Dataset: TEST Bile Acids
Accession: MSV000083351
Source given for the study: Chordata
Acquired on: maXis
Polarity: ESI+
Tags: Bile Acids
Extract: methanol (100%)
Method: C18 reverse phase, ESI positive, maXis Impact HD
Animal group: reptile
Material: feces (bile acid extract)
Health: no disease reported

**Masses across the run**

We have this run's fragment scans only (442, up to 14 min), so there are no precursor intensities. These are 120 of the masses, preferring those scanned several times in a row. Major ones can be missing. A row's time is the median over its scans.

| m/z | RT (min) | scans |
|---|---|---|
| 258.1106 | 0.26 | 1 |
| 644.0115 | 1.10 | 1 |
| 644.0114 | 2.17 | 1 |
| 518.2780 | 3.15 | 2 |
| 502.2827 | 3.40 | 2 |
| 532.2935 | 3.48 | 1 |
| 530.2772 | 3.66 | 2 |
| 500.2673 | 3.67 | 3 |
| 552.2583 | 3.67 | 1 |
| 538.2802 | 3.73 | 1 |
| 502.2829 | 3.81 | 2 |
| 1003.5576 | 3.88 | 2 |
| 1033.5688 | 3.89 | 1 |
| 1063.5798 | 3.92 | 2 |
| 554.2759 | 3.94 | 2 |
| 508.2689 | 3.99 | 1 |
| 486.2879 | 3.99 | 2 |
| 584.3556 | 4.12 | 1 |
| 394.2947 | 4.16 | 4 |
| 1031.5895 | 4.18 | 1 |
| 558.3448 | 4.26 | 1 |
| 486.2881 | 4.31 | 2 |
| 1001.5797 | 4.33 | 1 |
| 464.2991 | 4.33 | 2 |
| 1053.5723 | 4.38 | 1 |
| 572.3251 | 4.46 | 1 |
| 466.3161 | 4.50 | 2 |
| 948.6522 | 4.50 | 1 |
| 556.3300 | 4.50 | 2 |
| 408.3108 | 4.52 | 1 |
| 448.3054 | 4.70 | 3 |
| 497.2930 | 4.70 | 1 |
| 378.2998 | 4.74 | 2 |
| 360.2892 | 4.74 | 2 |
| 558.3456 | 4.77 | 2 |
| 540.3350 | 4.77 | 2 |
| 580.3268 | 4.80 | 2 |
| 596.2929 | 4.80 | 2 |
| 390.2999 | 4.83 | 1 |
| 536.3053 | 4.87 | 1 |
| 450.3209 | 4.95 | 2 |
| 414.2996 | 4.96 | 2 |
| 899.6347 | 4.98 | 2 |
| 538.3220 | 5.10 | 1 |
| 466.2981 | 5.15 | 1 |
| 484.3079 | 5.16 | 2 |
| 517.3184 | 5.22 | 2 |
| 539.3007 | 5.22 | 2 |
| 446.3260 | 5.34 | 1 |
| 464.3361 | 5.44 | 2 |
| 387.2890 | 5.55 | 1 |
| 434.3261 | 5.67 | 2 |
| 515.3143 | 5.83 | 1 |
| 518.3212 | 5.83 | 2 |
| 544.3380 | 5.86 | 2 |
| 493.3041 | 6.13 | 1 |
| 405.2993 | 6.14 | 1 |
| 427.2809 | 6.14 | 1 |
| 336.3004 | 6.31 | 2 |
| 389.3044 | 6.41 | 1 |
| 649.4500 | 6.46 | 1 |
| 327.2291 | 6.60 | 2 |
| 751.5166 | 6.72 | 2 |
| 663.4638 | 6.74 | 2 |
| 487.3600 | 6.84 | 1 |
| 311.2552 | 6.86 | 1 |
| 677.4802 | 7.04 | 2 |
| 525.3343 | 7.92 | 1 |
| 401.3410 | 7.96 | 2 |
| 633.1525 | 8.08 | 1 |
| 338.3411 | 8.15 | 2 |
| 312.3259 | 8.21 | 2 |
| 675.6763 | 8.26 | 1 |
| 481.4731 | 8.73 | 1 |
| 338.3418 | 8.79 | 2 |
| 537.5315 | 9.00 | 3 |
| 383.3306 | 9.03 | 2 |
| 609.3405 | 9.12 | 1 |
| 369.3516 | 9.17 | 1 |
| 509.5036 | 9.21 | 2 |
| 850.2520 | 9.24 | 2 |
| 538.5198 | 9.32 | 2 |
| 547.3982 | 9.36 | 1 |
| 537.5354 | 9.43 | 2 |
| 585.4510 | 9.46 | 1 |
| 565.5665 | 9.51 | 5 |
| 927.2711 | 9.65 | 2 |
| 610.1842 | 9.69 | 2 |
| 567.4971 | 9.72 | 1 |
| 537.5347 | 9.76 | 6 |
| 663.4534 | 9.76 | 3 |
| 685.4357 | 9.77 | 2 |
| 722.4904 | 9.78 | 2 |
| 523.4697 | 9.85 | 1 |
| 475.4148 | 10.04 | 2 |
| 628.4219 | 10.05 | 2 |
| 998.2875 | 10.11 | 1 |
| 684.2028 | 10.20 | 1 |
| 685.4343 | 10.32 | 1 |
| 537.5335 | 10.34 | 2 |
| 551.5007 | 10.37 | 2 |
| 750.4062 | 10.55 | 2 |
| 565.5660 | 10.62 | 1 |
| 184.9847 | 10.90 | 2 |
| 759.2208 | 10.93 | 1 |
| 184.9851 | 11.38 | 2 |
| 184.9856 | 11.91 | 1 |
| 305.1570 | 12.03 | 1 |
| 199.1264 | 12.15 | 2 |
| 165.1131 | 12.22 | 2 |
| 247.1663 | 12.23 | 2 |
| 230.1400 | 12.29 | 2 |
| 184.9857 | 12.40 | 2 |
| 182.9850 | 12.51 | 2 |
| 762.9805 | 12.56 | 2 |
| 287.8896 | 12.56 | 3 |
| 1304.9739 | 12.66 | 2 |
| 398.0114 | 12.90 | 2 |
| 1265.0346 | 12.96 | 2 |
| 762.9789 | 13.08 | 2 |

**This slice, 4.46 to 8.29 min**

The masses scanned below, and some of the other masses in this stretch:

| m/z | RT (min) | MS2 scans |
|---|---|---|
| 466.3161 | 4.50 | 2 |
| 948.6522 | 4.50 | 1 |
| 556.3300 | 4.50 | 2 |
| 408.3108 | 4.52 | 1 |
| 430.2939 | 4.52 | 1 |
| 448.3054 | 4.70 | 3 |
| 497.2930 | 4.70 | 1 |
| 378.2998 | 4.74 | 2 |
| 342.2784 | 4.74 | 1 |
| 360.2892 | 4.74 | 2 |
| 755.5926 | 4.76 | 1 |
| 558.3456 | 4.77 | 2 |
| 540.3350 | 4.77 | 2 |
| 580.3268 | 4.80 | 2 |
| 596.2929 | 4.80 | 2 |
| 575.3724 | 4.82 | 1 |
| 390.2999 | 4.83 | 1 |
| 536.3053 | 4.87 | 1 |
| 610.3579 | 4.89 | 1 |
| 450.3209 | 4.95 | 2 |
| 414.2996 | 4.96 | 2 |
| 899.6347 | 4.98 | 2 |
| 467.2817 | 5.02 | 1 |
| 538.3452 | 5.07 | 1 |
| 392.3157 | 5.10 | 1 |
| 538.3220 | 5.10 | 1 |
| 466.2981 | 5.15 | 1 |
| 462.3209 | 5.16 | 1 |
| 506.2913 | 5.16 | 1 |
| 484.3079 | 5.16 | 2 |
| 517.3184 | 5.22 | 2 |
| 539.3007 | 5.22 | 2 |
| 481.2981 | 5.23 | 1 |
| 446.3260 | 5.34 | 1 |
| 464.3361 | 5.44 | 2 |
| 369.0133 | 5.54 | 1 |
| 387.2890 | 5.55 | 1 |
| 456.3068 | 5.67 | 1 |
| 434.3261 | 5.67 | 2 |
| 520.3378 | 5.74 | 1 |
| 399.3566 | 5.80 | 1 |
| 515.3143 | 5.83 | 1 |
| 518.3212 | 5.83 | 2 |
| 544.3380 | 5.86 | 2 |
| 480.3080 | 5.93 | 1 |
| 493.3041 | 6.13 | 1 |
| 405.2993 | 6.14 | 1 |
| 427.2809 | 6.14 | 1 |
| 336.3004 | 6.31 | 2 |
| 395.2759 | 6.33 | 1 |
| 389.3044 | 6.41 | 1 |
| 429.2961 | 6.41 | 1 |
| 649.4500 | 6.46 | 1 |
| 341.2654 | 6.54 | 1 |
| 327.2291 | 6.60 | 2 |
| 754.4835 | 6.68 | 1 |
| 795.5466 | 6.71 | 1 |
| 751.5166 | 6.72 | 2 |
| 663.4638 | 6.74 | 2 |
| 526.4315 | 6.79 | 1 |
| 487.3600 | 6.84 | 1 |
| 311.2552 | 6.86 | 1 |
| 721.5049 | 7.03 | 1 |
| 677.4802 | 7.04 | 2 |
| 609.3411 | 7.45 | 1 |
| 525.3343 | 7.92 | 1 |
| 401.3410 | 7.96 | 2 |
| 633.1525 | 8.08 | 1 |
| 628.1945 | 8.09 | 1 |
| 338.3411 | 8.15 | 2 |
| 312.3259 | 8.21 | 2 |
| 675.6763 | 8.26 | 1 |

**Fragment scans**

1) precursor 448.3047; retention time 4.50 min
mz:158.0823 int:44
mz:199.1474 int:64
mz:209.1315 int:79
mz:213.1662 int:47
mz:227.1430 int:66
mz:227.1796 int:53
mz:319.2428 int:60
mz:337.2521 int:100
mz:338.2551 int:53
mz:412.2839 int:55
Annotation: The ion is C26H42NO5+. Likely class: Steroids and steroid derivatives.
Peak formulas, by exact mass: 412.2839: C26H38NO3+ loss of 2 H2O; 337.2521: C24H33O+; 319.2428: C24H31+; 227.1796: C17H23+; 227.1430: C16H19O+; 209.1315: C16H17+; 199.1474: C15H19+

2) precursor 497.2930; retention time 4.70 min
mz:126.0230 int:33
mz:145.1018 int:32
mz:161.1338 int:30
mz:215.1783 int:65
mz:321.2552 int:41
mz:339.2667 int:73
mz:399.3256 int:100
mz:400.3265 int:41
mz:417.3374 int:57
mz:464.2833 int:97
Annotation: [M+H-2H2O]+ of C27H48O8S: 5b-Cyprinol sulfate, CC(CCCC(CO)COS(=O)(=O)O)C1CCC2C3C(O)CC4CC(O)CCC4(C)C3CC(O)C12C, or an isomer much like it. Likely class: Steroids and steroid derivatives.
Peak formulas, by exact mass: 417.3374: C27H45O3+ loss of SO3; 399.3256: C27H43O2+ loss of H2O4S; 339.2667: C24H35O+; 145.1018: C11H13+
Chance of each structure for C27H48O8S [M+H-2H2O]+: 5b-Cyprinol sulfate, CC(CCCC(CO)COS(=O)(=O)O)C1CCC2C3C(O)CC4CC(O)CCC4(C)C3CC(O)C12C 0.14; not listed 0.86

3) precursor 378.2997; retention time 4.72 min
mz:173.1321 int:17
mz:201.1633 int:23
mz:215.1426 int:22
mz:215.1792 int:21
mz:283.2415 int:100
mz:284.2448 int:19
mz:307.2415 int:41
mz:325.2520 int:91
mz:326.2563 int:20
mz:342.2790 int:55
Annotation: The ion is C23H40NO3+. Likely class: Steroids and steroid derivatives.
Peak formulas, by exact mass: 342.2790: C23H36NO+ loss of 2 H2O; 325.2520: C23H33O+ loss of 2 H2O + NH3; 307.2415: C23H31+; 283.2415: C21H31+; 215.1792: C16H23+; 201.1633: C15H21+; 173.1321: C13H17+

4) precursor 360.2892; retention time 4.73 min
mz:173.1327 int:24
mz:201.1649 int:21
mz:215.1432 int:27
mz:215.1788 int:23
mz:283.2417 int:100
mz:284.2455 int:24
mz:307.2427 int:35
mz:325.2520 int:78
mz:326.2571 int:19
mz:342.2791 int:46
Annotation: The ion is C23H38NO2+. Likely class: Steroids and steroid derivatives.
Peak formulas, by exact mass: 342.2791: C23H36NO+ loss of H2O; 325.2520: C23H33O+ loss of H2O + NH3; 307.2427: C23H31+ loss of 2 H2O + NH3; 283.2417: C21H31+ loss of C2H7NO2; 215.1788: C16H23+; 215.1432: C15H19O+; 173.1327: C13H17+

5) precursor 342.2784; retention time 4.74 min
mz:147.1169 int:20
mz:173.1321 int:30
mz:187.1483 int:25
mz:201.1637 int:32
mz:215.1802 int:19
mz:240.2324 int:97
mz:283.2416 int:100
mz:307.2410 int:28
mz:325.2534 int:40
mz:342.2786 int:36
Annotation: The ion is C23H36NO+. Likely class: Steroids and steroid derivatives.
Peak formulas, by exact mass: 342.2786: precursor; 325.2534: C23H33O+ loss of NH3; 307.2410: C23H31+ loss of H2O + NH3; 283.2416: C21H31+ loss of C2H5NO; 240.2324: C15H30NO+; 215.1802: C16H23+; 201.1637: C15H21+; 187.1483: C14H19+; 173.1321: C13H17+; 147.1169: C11H15+

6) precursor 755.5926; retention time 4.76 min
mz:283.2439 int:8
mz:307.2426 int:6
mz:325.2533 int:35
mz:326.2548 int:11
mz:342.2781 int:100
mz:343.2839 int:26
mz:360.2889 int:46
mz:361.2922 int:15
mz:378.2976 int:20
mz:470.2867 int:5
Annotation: The ion is C46H79N2O6+. Likely class: Steroids and steroid derivatives.
Peak formulas, by exact mass: 360.2889: C23H38NO2+; 342.2781: C23H36NO+; 325.2533: C23H33O+; 307.2426: C23H31+

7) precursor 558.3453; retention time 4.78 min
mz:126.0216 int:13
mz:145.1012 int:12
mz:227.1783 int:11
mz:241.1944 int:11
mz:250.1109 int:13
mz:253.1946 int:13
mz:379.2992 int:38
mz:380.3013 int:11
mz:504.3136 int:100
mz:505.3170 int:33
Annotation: Tentatively CC(CCCC(C)C1CCC2C3C(O)CC4CC(O)CCC4(C)C3CC(O)C12C)C(=O)NCCS(=O)(=O)O or a related isomer (C29H51NO7S, [M+H]+).
Peak formulas, by exact mass: 504.3136: C29H46NO4S+ loss of 3 H2O; 379.2992: C27H39O+; 253.1946: C19H25+; 250.1109: C10H20NO4S+; 241.1944: C18H25+; 145.1012: C11H13+; 126.0216: C2H8NO3S+
Chance of each structure for C29H51NO7S [M+H]+: CC(CCCC(C)C1CCC2C3C(O)CC4CC(O)CCC4(C)C3CC(O)C12C)C(=O)NCCS(=O)(=O)O 0.27; CC(CCCC(C)C1C(O)CC2C3C(O)CC4CC(O)CCC4(C)C3CCC21C)C(=O)NCCS(=O)(=O)O (in silico) 0.06; CC(CCCC(C)C1CCC2C3C(O)CC4CC(O)CC(O)C4(C)C3CCC12C)C(=O)NCCS(=O)(=O)O 0.05; not listed 0.62

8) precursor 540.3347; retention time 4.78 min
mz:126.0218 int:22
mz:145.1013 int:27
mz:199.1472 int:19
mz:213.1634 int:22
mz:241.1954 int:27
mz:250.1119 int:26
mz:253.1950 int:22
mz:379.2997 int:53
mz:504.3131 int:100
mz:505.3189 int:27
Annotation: Appears at about the same time as scan 7, and the two masses fit one molecule, C29H51NO7S, as [M+H]+ there and [M+H-H2O]+ here. The ion is then C29H50NO6S+.
Peak formulas, by exact mass: 504.3131: C29H46NO4S+ loss of 2 H2O; 379.2997: C27H39O+; 253.1950: C19H25+; 241.1954: C18H25+; 213.1634: C16H21+; 199.1472: C15H19+; 145.1013: C11H13+; 126.0218: C2H8NO3S+

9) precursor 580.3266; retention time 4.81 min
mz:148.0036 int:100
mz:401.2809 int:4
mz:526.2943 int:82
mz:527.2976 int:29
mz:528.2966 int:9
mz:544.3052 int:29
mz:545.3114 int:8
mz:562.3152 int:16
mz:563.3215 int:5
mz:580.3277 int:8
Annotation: Elutes with scan 7, and the two masses fit one molecule, C29H51NO7S, as [M+H]+ there and [M+Na]+ here. So this ion is probably C29H51NNaO7S+.
Peak formulas, by exact mass: 580.3277: precursor; 562.3152: C29H49NNaO6S+ loss of H2O

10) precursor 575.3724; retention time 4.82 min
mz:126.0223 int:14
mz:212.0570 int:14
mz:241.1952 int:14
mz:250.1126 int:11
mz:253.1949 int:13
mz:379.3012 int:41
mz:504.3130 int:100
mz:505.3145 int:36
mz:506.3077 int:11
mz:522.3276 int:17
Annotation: Elutes with scan 7, and the two masses fit one molecule, C29H51NO7S, as [M+H]+ there and [M+NH4]+ here. The ion is then C29H55N2O7S+.
Peak formulas, by exact mass: 506.3077: C29H46O5S+•; 504.3130: C29H46NO4S+; 379.3012: C24H43OS+; 253.1949: C19H25+; 250.1126: C13H18N2OS+•; 241.1952: C18H25+; 212.0570: C12H8N2O2+•; 126.0223: C2H8NO3S+
Chance of each structure for C29H51NO7S [M+NH4]+: CC(CCCC(C)C1CCC2C3C(O)CC4CC(O)CCC4(C)C3CC(O)C12C)C(=O)NCCS(=O)(=O)O 0.47; not listed 0.53

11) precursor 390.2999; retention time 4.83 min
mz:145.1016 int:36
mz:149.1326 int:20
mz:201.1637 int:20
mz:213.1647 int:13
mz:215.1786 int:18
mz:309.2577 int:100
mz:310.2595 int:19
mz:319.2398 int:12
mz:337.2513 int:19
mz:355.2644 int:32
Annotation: The ion is C24H40NO3+. Likely class: Steroids and steroid derivatives.
Peak formulas, by exact mass: 355.2644: C24H35O2+ loss of H2O + NH3; 337.2513: C24H33O+ loss of 2 H2O + NH3; 309.2577: C23H33+; 215.1786: C16H23+; 213.1647: C16H21+; 201.1637: C15H21+; 149.1326: C11H17+; 145.1016: C11H13+
Chance of each structure: CC(CCC(=O)O)C1CCC2C3=CCC4CCCCC4(C)C3CC(=O)C21C as [M+NH4]+ (in silico) 0.07; CC(CCC(=O)O)C1CCC2C3CCC4CC(N)CCC4(C)C3CC(=O)C12C as [M+H]+ (in silico) 0.03; not listed 0.90

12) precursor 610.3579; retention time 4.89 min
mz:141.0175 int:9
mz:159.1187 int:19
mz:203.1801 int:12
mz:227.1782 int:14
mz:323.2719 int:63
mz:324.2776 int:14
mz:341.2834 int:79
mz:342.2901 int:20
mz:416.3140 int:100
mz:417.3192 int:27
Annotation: Tentatively CC(CCC(=O)NCC(=O)O)C1CCC2C3CCC4CC(OC5OC(C(=O)O)C(O)C(O)C5O)CCC4(C)C3CCC12C or a related isomer (C32H51NO10, [M+H]+). Likely class: Steroids and steroid derivatives.
Peak formulas, by exact mass: 416.3140: C26H42NO3+; 341.2834: C24H37O+; 323.2719: C24H35+; 203.1801: C15H23+; 141.0175: C6H5O4+

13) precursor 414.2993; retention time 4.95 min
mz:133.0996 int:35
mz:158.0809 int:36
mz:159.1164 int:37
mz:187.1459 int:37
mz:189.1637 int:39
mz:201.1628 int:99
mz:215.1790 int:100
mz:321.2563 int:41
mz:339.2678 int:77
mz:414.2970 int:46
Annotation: The ion is C26H40NO3+. Possibly formed in the source.
Peak formulas, by exact mass: 414.2970: precursor; 339.2678: C24H35O+ loss of C2H5NO2; 321.2563: C24H33+ loss of C2H7NO3; 215.1790: C16H23+; 201.1628: C15H21+; 189.1637: C14H21+; 159.1164: C12H15+; 158.0809: C7H12NO3+

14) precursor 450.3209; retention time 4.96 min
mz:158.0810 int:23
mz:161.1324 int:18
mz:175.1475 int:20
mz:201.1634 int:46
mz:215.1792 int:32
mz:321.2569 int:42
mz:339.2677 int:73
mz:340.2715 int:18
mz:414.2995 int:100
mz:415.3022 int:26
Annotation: [M+H]+ of C26H43NO5, probably Glycoursodeoxycholic acid, CC(CCC(=O)NCC(=O)O)C1CCC2C3C(O)CC4CC(O)CCC4(C)C3CCC12C. Likely class: Steroids and steroid derivatives.
Peak formulas, by exact mass: 414.2995: C26H40NO3+ loss of 2 H2O; 339.2677: C24H35O+; 321.2569: C24H33+; 215.1792: C16H23+; 201.1634: C15H21+; 175.1475: C13H19+; 161.1324: C12H17+; 158.0810: C7H12NO3+ (piece *C(C)CCC(=O)NCC(=O)O)
Chance of each structure for C26H43NO5 [M+H]+: Glycoursodeoxycholic acid, CC(CCC(=O)NCC(=O)O)C1CCC2C3C(O)CC4CC(O)CCC4(C)C3CCC12C 0.84; glycodeoxycholic acid, CC(CCC(=O)NCC(=O)O)C1CCC2C3CCC4CC(O)CCC4(C)C3CC(O)C12C 0.03; not listed 0.13

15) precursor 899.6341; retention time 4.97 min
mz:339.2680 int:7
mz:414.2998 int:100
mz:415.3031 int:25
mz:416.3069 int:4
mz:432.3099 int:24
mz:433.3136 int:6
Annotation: Appears at about the same time as scan 14, and together they fit one molecule, C26H43NO5, as [M+H]+ there and [2M+H]+ here. That would make the ion C52H87N2O10+.
Peak formulas, by exact mass: 432.3099: C26H42NO4+; 414.2998: C26H40NO3+; 339.2680: C24H35O+

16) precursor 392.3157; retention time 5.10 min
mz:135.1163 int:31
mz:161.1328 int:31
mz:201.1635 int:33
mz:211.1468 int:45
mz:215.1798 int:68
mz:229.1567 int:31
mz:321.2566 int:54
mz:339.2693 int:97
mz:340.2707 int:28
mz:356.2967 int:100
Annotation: The ion is C24H42NO3+.

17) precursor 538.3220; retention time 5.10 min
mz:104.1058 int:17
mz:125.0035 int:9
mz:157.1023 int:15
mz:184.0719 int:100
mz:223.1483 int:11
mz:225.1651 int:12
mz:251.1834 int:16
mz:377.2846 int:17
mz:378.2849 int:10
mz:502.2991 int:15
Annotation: No annotation.

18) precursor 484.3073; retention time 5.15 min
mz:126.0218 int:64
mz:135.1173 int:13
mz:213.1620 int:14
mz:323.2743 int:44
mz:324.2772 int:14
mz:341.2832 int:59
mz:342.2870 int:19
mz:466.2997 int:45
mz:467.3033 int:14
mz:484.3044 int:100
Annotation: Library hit: Taurolithocholic acid; C26H45NO5S; [M+H]+; CC(CCC(=O)NCCS(=O)(=O)O)C1CCC2C3CCC4CC(O)CCC4(C)C3CCC12C. Compound class: Steroids and steroid derivatives.
Peak formulas, by exact mass: 484.3044: precursor; 466.2997: C26H44NO4S+ loss of H2O; 341.2832: C24H37O+; 323.2743: C24H35+; 135.1173: C10H15+; 126.0218: C2H8NO3S+

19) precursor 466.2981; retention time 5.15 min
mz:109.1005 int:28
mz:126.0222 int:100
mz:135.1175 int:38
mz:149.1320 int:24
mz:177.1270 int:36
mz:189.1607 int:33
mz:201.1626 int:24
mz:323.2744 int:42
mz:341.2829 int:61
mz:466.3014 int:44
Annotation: Appears at about the same time as scan 18, and together they fit one molecule, C26H45NO5S, as [M+H]+ there and [M+H-H2O]+ here. That would make the ion C26H44NO4S+.
Peak formulas, by exact mass: 466.3014: precursor; 341.2829: C24H37O+; 323.2744: C24H35+; 177.1270: C12H17O+; 149.1320: C11H17+; 135.1175: C10H15+; 126.0222: C2H8NO3S+; 109.1005: C8H13+

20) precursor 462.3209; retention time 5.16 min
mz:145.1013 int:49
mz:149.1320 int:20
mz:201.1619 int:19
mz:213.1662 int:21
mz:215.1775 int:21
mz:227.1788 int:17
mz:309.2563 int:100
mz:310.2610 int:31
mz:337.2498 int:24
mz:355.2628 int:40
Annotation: The ion is C27H44NO5+. Likely class: Steroids and steroid derivatives.
Peak formulas, by exact mass: 355.2628: C24H35O2+; 309.2563: C23H33+; 227.1788: C17H23+; 149.1320: C11H17+; 145.1013: C11H13+

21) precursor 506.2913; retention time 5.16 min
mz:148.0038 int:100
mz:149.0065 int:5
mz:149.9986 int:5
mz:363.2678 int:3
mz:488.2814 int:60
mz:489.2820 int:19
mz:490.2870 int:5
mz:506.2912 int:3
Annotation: Appears at about the same time as scan 18, and the two masses fit one molecule, C26H45NO5S, as [M+H]+ there and [M+Na]+ here. The ion is then C26H45NNaO5S+.
Peak formulas, by exact mass: 506.2912: precursor; 488.2814: C26H43NNaO4S+ loss of H2O; 149.9986: C5H5NNaOS+
Chance of each structure for C26H45NO5S [M+Na]+: CC(CCC(=O)NCCS(=O)(=O)O)C1CCC2C3C(O)CC4CCCCC4(C)C3CCC12C 0.08; CC(CCC(=O)NCCS(=O)(=O)O)C1CCC2C3CCC4CC(O)CCC4(C)C3CC(C)C12 0.04; not listed 0.88

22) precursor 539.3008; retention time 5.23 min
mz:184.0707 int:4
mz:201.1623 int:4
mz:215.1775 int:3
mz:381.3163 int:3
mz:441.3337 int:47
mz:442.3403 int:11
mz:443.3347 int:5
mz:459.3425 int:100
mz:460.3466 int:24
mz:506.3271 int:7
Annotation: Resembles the [M+Na]+ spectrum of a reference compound (CC(CCCC(C)(O)COS(=O)(=O)O)C1CCC2C3C(O)CC4CC(O)CCC4(C)C3CC(O)C12C, m/z 555.2962); the precursor differs by -O. (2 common, 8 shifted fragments) That gives C27H48O7S ([M+Na]+). The scaffold is a hypothesis.
Peak formulas, by exact mass: 459.3425: C27H48NaO4+ loss of SO3; 442.3403: C27H47NaO3+•; 441.3337: C27H46NaO3+ loss of H2O4S

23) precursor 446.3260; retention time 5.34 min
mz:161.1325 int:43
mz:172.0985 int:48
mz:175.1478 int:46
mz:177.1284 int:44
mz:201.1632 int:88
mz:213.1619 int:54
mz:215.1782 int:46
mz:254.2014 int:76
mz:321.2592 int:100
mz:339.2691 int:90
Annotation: Best ion formula, uncertain: C27H44NO4+. This ion alone may not settle the call.
Peak formulas, by exact mass: 339.2691: C24H35O+; 201.1632: C15H21+; 175.1478: C13H19+; 161.1325: C12H17+

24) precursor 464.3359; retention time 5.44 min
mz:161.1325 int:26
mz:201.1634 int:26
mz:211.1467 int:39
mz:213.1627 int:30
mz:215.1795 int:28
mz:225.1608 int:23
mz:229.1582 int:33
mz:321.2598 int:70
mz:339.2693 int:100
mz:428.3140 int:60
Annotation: Best ion formula, uncertain: C27H46NO5+. This ion alone may not settle the call.

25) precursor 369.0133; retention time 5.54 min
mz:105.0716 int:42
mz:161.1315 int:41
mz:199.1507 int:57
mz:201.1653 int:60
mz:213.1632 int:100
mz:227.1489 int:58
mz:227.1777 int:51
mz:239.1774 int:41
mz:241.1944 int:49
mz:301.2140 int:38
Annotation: Unassigned.

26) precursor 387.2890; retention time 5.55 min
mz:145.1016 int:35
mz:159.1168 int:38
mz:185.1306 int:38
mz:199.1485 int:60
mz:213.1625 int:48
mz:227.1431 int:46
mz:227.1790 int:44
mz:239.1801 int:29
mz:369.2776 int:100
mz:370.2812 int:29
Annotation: [M+H-2H2O]+ of C25H42O5: Cholic Acid, Methyl Ester, COC(=O)CCC(C)C1CCC2C3C(O)CC4CC(O)CCC4(C)C3CC(O)C12C. Likely class: Steroids and steroid derivatives.
Peak formulas, by exact mass: 369.2776: C25H37O2+ loss of H2O; 239.1801: C18H23+; 227.1790: C17H23+; 227.1431: C16H19O+; 199.1485: C15H19+; 159.1168: C12H15+; 145.1016: C11H13+
Chance of each structure for C25H42O5 [M+H-2H2O]+: Cholic Acid, Methyl Ester, COC(=O)CCC(C)C1CCC2C3C(O)CC4CC(O)CCC4(C)C3CC(O)C12C 0.91; not listed 0.09

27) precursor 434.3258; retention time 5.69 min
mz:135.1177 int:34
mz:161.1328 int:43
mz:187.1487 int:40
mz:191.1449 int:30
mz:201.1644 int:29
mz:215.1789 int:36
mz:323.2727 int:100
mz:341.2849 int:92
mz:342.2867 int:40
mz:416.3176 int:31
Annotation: Tentatively Glycolithocholic acid, CC(CCC(=O)NCC(=O)O)C1CCC2C3CCC4CC(O)CCC4(C)C3CCC12C (C26H43NO4, [M+H]+). Likely class: Steroids and steroid derivatives.
Peak formulas, by exact mass: 416.3176: C26H42NO3+ loss of H2O; 341.2849: C24H37O+ loss of C2H7NO3; 323.2727: C24H35+; 215.1789: C16H23+; 201.1644: C15H21+; 187.1487: C14H19+; 161.1328: C12H17+; 135.1177: C10H15+
Chance of each structure for C26H43NO4 [M+H]+: Glycolithocholic acid, CC(CCC(=O)NCC(=O)O)C1CCC2C3CCC4CC(O)CCC4(C)C3CCC12C 0.62; CC(CCC(=O)O)C1CCC2C3CCC4CC(OC(=O)CN)CCC4(C)C3CCC12C 0.05; not listed 0.33

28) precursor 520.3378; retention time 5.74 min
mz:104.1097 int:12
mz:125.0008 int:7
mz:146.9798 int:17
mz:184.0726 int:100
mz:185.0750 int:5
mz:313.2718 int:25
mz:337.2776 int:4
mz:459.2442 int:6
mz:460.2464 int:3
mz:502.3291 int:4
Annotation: Tentative formulas, best first: C28H46N3O6+ 0.46.

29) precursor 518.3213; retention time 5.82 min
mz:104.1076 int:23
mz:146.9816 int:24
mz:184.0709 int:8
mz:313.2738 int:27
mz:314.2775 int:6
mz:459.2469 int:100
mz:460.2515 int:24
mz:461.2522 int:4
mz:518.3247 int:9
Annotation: [M+Na]+ of LPC 16:0, C24H50NO7P.
Peak formulas, by exact mass: 518.3247: precursor; 459.2469: C21H41NaO7P+ loss of C3H9N; 313.2738: C19H37O3+; 146.9816: C2H5NaO4P+; 104.1076: C5H14NO+

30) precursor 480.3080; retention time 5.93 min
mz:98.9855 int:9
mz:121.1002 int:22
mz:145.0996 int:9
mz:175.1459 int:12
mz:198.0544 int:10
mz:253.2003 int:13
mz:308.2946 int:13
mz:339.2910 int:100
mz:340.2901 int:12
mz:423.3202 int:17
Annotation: [M+H]+ of LPE 18:1, C23H46NO7P (rule-based lipid annotation). The chain is known only by its carbons and double bonds.
Peak formulas, by exact mass: 308.2946: C20H38NO+; 121.1002: C9H13+

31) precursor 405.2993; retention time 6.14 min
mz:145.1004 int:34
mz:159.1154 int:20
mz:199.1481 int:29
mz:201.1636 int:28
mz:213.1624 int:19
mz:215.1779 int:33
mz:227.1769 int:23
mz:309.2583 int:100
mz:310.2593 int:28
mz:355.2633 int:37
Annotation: C25H40O4, [M+H]+: methyl (3alpha)-3-hydroxy-12-oxocholan-24-oate or an isomer (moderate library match). COC(=O)CCC(C)C1CCC2C3CCC4CC(O)CCC4(C)C3CC(=O)C12C. (Steroids and steroid derivatives).
Peak formulas, by exact mass: 355.2633: C24H35O2+; 309.2583: C23H33+; 201.1636: C15H21+; 199.1481: C15H19+; 145.1004: C11H13+

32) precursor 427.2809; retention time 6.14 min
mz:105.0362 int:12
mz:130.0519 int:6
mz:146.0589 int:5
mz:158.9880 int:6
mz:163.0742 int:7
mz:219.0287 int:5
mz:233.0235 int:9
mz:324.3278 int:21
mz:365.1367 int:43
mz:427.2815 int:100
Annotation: Appears at about the same time as scan 31, and together they fit one molecule, C25H40O4, as [M+H]+ there and [M+Na]+ here. That would make the ion C25H40NaO4+.

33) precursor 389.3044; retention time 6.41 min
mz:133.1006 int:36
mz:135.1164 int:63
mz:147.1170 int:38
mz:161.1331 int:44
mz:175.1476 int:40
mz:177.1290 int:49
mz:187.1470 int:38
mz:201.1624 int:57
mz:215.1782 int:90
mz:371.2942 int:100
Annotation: The ion is C25H41O3+.

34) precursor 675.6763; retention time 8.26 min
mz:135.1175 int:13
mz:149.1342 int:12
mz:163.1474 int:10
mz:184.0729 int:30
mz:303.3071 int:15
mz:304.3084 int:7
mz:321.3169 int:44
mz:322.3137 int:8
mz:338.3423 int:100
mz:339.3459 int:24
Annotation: The ion at 338.3423 would be the monomer if this is a proton-bound dimer. Small ions: 163.1474 C12H19+.

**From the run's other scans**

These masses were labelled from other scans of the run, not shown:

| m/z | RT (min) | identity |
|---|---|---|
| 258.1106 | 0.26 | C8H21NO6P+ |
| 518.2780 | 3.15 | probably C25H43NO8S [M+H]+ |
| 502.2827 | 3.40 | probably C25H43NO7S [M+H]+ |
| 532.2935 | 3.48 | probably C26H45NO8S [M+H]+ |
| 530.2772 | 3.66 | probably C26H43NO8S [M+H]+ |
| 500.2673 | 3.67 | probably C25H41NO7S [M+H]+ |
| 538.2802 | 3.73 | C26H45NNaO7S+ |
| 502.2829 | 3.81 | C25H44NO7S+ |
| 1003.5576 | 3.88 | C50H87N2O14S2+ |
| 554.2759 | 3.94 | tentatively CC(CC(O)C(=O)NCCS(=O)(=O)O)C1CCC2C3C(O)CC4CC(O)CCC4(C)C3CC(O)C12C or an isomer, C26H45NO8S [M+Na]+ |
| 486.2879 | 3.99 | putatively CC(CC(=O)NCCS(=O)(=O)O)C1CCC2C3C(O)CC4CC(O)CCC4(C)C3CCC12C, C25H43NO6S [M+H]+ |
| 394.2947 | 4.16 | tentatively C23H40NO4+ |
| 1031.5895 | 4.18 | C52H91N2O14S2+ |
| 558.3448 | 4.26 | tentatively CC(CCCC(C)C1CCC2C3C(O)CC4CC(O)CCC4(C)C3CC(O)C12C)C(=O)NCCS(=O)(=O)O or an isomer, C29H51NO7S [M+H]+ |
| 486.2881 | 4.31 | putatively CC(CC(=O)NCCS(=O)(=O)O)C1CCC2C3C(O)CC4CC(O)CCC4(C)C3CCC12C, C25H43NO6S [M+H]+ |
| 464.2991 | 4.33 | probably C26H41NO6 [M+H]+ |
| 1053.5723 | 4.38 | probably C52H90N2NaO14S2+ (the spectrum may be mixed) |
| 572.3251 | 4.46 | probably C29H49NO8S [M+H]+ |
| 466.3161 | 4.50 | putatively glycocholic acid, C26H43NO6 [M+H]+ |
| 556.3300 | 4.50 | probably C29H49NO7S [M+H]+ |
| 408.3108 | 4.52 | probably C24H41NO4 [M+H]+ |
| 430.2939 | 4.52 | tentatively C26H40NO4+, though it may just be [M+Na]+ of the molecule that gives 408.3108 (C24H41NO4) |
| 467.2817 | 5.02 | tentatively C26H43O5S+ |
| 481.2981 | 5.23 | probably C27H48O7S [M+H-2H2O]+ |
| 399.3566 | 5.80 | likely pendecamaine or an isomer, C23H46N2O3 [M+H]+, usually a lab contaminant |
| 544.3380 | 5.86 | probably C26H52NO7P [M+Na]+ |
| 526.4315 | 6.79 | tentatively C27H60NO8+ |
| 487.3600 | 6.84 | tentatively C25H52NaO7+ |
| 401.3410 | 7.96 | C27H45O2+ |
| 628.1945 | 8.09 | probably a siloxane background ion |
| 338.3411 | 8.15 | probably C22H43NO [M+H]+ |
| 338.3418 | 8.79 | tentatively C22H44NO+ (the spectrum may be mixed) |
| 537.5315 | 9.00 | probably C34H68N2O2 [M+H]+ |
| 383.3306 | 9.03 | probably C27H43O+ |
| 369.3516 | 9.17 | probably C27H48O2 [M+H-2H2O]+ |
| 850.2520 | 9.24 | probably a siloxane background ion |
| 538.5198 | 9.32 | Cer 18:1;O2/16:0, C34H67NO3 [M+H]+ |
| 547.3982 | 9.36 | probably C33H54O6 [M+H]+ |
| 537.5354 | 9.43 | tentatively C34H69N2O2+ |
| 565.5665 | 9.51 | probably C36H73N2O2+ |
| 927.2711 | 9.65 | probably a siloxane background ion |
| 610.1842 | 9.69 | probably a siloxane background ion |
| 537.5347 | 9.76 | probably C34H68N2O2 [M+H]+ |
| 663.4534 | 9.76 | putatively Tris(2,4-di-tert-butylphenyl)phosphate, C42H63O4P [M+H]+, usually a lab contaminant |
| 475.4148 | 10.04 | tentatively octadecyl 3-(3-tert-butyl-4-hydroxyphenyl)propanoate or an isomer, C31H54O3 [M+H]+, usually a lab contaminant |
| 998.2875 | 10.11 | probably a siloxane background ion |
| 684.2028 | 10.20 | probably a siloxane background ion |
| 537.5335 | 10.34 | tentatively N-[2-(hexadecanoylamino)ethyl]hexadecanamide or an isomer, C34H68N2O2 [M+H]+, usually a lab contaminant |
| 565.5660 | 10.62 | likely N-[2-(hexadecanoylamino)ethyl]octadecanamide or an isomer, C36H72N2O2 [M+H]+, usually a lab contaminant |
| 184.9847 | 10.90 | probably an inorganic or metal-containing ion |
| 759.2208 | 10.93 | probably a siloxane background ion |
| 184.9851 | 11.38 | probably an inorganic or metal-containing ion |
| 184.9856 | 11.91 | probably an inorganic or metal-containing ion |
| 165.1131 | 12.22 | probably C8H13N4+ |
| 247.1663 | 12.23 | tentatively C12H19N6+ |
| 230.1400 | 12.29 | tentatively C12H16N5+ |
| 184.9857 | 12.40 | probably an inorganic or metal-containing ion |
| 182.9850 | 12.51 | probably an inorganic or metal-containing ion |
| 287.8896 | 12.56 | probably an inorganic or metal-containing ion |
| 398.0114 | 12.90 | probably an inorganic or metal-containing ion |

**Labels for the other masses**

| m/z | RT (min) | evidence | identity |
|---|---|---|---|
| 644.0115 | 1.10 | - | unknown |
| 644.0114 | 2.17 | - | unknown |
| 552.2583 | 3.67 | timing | probably [M+Na]+ of the molecule that gives 530.2772 (C26H43NO8S) |
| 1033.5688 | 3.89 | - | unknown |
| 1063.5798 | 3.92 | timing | probably [2M+H]+ of the molecule that gives 554.2759 (C26H45NO8S) |
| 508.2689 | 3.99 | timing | probably [M+Na]+ of the molecule that gives 486.2879 (C25H43NO6S) |
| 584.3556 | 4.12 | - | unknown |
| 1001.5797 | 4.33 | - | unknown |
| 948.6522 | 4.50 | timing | probably [2M+NH4]+ of the molecule that gives 466.3161 (putatively glycocholic acid) |
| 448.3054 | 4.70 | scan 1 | C26H42NO5+ |
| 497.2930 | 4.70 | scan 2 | 5b-Cyprinol sulfate or an isomer, C27H48O8S [M+H-2H2O]+ |
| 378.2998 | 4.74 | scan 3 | C23H40NO3+ |
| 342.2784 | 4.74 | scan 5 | C23H36NO+ |
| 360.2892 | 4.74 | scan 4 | C23H38NO2+ |
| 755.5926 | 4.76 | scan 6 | C46H79N2O6+ |
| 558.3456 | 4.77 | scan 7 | tentatively CC(CCCC(C)C1CCC2C3C(O)CC4CC(O)CCC4(C)C3CC(O)C12C)C(=O)NCCS(=O)(=O)O or an isomer, C29H51NO7S [M+H]+ |
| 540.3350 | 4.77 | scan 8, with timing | probably [M+H-H2O]+ of the molecule that gives 558.3456 (C29H51NO7S) |
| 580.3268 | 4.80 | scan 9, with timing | probably [M+Na]+ of the molecule that gives 558.3456 (C29H51NO7S) |
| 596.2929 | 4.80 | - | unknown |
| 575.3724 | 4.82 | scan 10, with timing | probably [M+NH4]+ of the molecule that gives 558.3456 (C29H51NO7S) |
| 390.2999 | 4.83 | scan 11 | C24H40NO3+ |
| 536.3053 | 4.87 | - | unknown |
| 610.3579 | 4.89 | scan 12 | tentatively CC(CCC(=O)NCC(=O)O)C1CCC2C3CCC4CC(OC5OC(C(=O)O)C(O)C(O)C5O)CCC4(C)C3CCC12C or an isomer, C32H51NO10 [M+H]+ |
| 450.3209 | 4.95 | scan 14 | likely Glycoursodeoxycholic acid, C26H43NO5 [M+H]+ |
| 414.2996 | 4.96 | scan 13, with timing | probably [M+H-2H2O]+ of the molecule that gives 450.3209 (likely Glycoursodeoxycholic acid) |
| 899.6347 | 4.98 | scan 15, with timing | probably [2M+H]+ of the molecule that gives 450.3209 (likely Glycoursodeoxycholic acid) |
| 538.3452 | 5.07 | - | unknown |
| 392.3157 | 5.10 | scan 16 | probably C24H42NO3+ |
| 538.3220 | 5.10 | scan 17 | unknown |
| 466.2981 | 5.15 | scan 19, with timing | probably [M+H-H2O]+ of the molecule that gives 484.3079 (putatively Taurolithocholic acid) |
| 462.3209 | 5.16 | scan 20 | C27H44NO5+ |
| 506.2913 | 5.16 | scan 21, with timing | probably [M+Na]+ of the molecule that gives 484.3079 (putatively Taurolithocholic acid) |
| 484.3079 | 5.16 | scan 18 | putatively Taurolithocholic acid, C26H45NO5S [M+H]+ |
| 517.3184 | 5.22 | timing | probably [M+H]+ of the molecule that gives 539.3007 (C27H48O7S) |
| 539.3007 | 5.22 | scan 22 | probably C27H48O7S [M+Na]+ |
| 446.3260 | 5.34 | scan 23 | tentatively C27H44NO4+ |
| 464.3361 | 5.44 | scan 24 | tentatively C27H46NO5+ |
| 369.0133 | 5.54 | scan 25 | unknown |
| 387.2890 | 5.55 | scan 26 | Cholic Acid, Methyl Ester, C25H42O5 [M+H-2H2O]+ |
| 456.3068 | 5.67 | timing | probably [M+Na]+ of the molecule that gives 434.3261 (tentatively Glycolithocholic acid) |
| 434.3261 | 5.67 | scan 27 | tentatively Glycolithocholic acid, C26H43NO4 [M+H]+ |
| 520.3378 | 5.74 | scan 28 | unknown |
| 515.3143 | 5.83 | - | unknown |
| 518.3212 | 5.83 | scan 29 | LPC 16:0, C24H50NO7P [M+Na]+ |
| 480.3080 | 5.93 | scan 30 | LPE 18:1, C23H46NO7P [M+H]+ |
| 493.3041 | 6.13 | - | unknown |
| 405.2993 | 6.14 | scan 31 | tentatively methyl (3alpha)-3-hydroxy-12-oxocholan-24-oate or an isomer, C25H40O4 [M+H]+ |
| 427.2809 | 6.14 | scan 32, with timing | probably [M+Na]+ of the molecule that gives 405.2993 (C25H40O4) |
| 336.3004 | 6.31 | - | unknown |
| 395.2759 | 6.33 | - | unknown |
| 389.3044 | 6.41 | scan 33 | probably C25H41O3+ |
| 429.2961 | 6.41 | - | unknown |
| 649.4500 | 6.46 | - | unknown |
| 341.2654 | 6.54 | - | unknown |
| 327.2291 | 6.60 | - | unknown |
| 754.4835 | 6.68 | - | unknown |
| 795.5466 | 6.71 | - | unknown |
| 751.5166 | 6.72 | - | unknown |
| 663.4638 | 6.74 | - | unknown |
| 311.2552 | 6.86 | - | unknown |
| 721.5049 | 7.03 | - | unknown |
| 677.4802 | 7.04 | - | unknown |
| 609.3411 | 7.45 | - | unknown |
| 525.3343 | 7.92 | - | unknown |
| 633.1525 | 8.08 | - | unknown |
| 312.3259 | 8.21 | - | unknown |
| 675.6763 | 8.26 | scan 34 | unknown |
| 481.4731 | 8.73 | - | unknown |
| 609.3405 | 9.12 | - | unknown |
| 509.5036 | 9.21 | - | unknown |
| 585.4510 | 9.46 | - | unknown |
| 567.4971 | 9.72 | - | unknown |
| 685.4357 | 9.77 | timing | probably [M+Na]+ of the molecule that gives 663.4534 (putatively Tris(2,4-di-tert-butylphenyl)phosphate), usually a lab contaminant |
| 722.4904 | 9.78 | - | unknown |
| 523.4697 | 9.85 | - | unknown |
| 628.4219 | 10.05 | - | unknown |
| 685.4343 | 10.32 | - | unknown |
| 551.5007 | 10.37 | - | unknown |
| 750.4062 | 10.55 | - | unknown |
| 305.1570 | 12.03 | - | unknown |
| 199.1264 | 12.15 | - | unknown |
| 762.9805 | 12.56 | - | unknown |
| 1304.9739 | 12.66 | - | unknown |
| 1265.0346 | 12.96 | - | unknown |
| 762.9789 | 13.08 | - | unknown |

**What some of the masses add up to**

- At 3.66 min, 2 masses probably come from one molecule, C26H43NO8S: 530.2772 [M+H]+ and 552.2583 [M+Na]+.
- At 3.94 min, 2 masses probably come from one molecule, tentatively CC(CC(O)C(=O)NCCS(=O)(=O)O)C1CCC2C3C(O)CC4CC(O)CCC4(C)C3CC(O)C12C or an isomer (C26H45NO8S): 554.2759 [M+Na]+ and 1063.5798 [2M+H]+.
- At 3.99 min, 2 masses probably come from one molecule, putatively CC(CC(=O)NCCS(=O)(=O)O)C1CCC2C3C(O)CC4CC(O)CCC4(C)C3CCC12C (C25H43NO6S): 486.2879 [M+H]+ and 508.2689 [M+Na]+.
- At 4.50 min, 2 masses probably come from one molecule, putatively glycocholic acid (C26H43NO6): 466.3161 [M+H]+ and 948.6522 [2M+NH4]+.
- At 4.77 min, 4 masses probably come from one molecule, tentatively CC(CCCC(C)C1CCC2C3C(O)CC4CC(O)CCC4(C)C3CC(O)C12C)C(=O)NCCS(=O)(=O)O or an isomer (C29H51NO7S): 558.3456 [M+H]+, 580.3268 [M+Na]+, 575.3724 [M+NH4]+ and 540.3350 [M+H-H2O]+.
- At 4.95 min, 3 masses probably come from one molecule, likely Glycoursodeoxycholic acid (C26H43NO5): 450.3209 [M+H]+, 414.2996 [M+H-2H2O]+ and 899.6347 [2M+H]+.
- At 5.16 min, 3 masses probably come from one molecule, putatively Taurolithocholic acid (C26H45NO5S): 484.3079 [M+H]+, 506.2913 [M+Na]+ and 466.2981 [M+H-H2O]+.
- At 5.22 min, 2 masses probably come from one molecule, C27H48O7S: 539.3007 [M+Na]+ and 517.3184 [M+H]+.
- At 5.67 min, 2 masses probably come from one molecule, tentatively Glycolithocholic acid (C26H43NO4): 434.3261 [M+H]+ and 456.3068 [M+Na]+.
- At 6.14 min, 2 masses probably come from one molecule, tentatively methyl (3alpha)-3-hydroxy-12-oxocholan-24-oate or an isomer (C25H40O4): 405.2993 [M+H]+ and 427.2809 [M+Na]+.
- At 9.76 min, 2 masses probably come from one molecule, putatively Tris(2,4-di-tert-butylphenyl)phosphate (C42H63O4P), usually a lab contaminant: 663.4534 [M+H]+ and 685.4357 [M+Na]+.